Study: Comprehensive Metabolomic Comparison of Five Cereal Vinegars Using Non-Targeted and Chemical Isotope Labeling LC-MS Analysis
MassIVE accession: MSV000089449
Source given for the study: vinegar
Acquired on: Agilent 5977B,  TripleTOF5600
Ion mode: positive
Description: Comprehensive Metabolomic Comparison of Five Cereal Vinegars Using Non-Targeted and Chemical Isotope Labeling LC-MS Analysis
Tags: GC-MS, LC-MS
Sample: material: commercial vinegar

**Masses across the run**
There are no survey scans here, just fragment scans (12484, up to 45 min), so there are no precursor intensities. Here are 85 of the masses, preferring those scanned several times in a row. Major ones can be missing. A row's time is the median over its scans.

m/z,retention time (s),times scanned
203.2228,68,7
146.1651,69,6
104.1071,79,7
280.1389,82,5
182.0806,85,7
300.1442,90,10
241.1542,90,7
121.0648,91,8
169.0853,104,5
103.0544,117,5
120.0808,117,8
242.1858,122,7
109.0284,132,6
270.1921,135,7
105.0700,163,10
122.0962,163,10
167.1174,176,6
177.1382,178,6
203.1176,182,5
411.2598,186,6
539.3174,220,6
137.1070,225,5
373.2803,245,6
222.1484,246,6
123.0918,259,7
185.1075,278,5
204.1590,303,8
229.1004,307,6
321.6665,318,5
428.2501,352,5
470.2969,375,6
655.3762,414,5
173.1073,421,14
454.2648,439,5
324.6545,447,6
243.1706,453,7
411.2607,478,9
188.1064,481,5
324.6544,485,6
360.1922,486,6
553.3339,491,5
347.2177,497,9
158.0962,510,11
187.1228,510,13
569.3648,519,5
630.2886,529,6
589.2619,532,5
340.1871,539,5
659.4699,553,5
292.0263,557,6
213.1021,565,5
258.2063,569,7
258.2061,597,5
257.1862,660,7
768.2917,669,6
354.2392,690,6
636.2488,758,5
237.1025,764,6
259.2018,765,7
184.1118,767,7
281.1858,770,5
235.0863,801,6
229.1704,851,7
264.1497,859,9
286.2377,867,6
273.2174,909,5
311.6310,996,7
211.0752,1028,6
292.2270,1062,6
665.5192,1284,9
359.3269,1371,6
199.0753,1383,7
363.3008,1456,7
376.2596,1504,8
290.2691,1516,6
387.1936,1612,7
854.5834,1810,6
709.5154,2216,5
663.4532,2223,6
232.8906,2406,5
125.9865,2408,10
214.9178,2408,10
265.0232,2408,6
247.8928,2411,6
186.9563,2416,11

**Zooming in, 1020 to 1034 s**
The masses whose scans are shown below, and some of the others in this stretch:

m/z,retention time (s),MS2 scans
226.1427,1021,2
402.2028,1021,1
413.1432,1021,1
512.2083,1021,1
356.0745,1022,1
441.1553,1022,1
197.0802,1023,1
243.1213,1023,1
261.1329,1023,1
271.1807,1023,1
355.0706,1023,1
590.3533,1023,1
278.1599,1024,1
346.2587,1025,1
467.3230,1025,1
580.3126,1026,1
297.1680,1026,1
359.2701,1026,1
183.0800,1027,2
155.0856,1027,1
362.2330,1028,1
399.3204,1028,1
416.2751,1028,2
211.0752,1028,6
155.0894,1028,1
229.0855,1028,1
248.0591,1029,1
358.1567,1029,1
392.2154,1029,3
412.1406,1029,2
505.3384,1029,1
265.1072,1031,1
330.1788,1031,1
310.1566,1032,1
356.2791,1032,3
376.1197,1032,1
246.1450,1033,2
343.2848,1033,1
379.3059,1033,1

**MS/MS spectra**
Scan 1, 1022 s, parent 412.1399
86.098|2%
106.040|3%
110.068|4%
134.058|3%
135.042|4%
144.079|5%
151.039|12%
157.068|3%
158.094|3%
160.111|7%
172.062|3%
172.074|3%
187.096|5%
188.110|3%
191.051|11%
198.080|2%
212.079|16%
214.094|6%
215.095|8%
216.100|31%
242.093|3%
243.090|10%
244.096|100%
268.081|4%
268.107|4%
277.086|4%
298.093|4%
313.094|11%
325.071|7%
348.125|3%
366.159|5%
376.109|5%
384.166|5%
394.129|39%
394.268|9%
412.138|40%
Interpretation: Losses from the precursor: H2O to 394.129. Tentative formulas, best first: C22H22NO7+, score 0.84. The first would be C22H21NO7 as [M+H]+. Assuming C22H22NO7+: assigned ions: 394.129 C22H20NO6+, 325.071 C18H13O6+, 298.093 C13H16NO7+, 244.096 C14H14NO3+, 187.096 C9H15O4+, 151.039 C8H7O3+. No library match.

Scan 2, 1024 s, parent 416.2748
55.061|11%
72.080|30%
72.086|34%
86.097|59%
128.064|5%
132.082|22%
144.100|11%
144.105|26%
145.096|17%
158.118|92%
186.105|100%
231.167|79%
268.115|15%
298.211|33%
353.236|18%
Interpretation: Low-mass fragments fit 158.118 C8H16NO2+, 145.096 C6H13N2O2+, 132.082 C9H10N+, 86.097 C5H12N+, 72.080 C4H10N+. Formula: undetermined. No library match.

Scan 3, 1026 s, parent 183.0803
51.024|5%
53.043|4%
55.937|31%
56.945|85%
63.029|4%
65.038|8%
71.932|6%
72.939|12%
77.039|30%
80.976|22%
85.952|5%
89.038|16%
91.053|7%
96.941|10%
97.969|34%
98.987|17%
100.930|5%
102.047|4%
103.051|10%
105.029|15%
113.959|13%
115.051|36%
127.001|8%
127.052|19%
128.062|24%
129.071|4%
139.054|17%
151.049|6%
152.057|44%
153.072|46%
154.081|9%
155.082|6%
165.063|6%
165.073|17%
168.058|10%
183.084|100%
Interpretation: Low-mass fragments fit 77.039 C6H5+, 65.038 C5H5+. Formula: undetermined. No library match.

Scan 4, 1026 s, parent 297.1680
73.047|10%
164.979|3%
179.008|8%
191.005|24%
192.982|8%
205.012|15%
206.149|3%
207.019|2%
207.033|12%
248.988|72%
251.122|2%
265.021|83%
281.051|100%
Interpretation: Likely siloxane background ion.

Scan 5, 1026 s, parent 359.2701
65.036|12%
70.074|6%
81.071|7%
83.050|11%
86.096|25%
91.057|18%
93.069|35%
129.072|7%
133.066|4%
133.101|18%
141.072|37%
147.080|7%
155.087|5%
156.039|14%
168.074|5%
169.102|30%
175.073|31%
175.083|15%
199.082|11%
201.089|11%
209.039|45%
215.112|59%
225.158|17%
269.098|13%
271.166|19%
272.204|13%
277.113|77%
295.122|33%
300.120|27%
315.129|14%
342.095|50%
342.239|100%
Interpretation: Low-mass fragments fit 169.102 C13H13+, 133.101 C10H13+, 93.069 C7H9+, 86.096 C5H12N+, 83.050 C5H7O+. Formula: undetermined. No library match.

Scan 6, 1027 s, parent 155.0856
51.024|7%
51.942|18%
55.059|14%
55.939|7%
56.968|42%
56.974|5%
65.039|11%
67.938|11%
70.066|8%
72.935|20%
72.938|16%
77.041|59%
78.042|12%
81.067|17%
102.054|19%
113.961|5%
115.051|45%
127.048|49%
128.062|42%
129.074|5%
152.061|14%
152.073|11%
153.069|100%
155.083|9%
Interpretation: Ion formula probably C12H11+. Much of the strong signal is not assigned to this ion.

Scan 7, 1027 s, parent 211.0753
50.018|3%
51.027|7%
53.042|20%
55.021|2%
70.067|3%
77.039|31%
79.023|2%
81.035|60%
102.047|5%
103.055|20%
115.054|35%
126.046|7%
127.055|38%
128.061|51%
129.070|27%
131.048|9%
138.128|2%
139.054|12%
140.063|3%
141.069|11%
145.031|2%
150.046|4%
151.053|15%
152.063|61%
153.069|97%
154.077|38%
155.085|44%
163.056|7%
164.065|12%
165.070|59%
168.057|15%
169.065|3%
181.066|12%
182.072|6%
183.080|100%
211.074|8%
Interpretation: Fragment formulas: 183.080 C13H11O+, 165.070 C13H9+, 153.069 C12H9+, 81.035 C5H5O+. The ion is C14H11O2+.

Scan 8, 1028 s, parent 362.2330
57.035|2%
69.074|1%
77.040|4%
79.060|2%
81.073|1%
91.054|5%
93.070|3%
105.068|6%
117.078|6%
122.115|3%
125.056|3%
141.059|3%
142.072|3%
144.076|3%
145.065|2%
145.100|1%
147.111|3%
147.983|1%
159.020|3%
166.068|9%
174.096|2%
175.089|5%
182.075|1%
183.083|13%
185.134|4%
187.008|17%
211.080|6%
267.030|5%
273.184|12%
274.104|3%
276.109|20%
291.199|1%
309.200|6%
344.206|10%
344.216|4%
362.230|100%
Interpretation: Ion formula probably C21H32NO4+.

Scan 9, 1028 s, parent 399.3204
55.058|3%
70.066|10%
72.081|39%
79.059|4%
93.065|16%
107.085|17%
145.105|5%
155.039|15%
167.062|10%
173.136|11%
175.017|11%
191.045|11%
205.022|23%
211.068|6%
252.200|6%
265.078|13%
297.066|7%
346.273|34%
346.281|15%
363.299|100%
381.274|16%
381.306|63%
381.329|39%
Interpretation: Losses from the precursor: 2 H2O to 363.299. Low-mass fragments fit 72.081 C4H10N+, 70.066 C4H8N+. Formula: undetermined. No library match.

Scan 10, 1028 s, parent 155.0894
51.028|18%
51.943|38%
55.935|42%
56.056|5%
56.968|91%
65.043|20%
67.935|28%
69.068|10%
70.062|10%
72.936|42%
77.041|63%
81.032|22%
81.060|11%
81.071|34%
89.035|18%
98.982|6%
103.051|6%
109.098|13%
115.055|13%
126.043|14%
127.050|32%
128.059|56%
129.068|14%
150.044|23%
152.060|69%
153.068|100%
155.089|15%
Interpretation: Low-mass fragments fit 81.071 C6H9+. Formula: undetermined. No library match.

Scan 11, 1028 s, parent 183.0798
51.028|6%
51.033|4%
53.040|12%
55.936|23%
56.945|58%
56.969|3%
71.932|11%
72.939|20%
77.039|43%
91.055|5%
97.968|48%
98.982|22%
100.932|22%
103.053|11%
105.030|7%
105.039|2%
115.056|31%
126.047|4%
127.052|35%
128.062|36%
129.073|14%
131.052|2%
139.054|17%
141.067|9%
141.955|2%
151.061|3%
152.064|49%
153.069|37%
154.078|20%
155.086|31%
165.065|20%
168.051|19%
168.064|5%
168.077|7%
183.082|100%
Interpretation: Losses from the precursor: CO to 155.086, CH2O to 153.069. Ion formula probably C13H11O+. This scan alone may not settle the call. Much of the strong signal is not assigned to this ion.

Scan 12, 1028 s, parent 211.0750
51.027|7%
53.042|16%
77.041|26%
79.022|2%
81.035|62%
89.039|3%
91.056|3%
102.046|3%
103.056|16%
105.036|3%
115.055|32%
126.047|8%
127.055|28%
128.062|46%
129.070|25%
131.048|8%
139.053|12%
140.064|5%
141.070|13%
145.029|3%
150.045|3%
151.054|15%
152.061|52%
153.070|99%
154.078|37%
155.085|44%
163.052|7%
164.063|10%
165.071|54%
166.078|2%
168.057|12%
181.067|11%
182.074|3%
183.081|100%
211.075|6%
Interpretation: The ion is C14H11O2+.

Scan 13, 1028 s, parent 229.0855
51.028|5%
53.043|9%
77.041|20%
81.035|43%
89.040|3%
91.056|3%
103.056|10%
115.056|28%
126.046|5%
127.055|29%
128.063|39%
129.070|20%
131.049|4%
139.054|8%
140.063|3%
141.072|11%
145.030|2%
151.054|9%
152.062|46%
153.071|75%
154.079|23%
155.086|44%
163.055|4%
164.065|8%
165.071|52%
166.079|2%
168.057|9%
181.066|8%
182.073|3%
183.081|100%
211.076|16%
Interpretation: Likely formula C14H12O3 ([M+H]+, ion C14H13O3+).

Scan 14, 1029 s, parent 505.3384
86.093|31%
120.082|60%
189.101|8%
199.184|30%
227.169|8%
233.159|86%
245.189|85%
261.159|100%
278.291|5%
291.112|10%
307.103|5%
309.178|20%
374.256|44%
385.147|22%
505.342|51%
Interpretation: Likely formula C27H44N4O5 ([M+H]+, ion C27H45N4O5+).

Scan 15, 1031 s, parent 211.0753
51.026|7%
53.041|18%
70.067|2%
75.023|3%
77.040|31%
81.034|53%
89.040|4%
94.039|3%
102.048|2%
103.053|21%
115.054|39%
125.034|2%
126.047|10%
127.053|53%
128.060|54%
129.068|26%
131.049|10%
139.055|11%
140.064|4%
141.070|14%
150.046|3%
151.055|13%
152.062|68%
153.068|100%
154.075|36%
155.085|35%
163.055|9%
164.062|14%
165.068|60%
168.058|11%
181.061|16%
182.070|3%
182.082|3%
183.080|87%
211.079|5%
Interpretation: Appears at about the same time as scan 13, and together they fit one molecule, C14H12O3, as [M+H]+ there and [M+H-H2O]+ here. So this ion is probably C14H11O2+.

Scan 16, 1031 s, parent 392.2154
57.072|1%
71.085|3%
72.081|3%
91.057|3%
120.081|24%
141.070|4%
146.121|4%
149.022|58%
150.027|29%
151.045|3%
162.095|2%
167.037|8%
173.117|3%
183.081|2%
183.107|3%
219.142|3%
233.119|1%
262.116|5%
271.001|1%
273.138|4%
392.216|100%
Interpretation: Low-mass fragments fit 141.070 C11H9+, 120.081 C8H10N+, 72.081 C4H10N+. Formula: undetermined. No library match.

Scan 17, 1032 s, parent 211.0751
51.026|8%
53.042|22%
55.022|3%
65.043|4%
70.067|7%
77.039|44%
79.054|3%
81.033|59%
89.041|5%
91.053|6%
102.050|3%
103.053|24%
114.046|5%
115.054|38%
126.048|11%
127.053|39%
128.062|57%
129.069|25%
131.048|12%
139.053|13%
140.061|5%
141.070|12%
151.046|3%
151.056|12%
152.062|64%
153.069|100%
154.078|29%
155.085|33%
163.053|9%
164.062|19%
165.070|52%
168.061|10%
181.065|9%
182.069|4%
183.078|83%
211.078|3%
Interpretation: Comes out with scan 13, and the two masses fit one molecule, C14H12O3, as [M+H]+ there and [M+H-H2O]+ here. That would make the ion C14H11O2+.

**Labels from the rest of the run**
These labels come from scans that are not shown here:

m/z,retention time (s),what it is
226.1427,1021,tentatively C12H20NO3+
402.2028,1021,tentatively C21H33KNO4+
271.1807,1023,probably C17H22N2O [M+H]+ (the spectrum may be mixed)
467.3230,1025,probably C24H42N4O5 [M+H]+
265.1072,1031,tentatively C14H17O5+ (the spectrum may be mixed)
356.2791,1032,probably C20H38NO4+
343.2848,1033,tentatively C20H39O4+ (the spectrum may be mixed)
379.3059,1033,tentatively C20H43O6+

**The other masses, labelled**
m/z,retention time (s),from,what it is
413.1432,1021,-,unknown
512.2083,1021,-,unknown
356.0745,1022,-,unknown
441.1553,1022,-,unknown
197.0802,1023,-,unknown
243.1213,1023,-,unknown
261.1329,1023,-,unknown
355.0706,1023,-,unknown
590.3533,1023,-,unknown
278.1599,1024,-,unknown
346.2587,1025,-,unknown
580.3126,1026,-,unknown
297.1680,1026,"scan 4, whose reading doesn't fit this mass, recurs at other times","unknown (perhaps background, or a peak's tail)"
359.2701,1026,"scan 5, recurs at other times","unknown (perhaps background, or a peak's tail)"
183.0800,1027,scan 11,tentatively C13H11O+ (the spectrum may be mixed)
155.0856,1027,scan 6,tentatively C12H11+ (the spectrum may be mixed)
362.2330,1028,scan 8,tentatively C21H32NO4+
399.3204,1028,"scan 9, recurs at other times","unknown (perhaps background, or a peak's tail)"
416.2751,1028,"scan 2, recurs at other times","unknown (perhaps background, or a peak's tail)"
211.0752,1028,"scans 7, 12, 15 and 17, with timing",probably [M+H-H2O]+ of the molecule that gives 229.0855 (C14H12O3)
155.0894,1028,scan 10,unknown
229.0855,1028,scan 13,probably C14H12O3 [M+H]+
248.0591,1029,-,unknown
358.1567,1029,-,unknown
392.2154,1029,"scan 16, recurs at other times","unknown (perhaps background, or a peak's tail)"
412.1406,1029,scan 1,unknown
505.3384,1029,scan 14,probably C27H44N4O5 [M+H]+
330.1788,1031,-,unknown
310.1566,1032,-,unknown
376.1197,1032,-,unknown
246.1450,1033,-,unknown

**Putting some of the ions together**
- At 1028 s, 2 masses probably come from one molecule, C14H12O3: 229.0855 [M+H]+ and 211.0752 [M+H-H2O]+.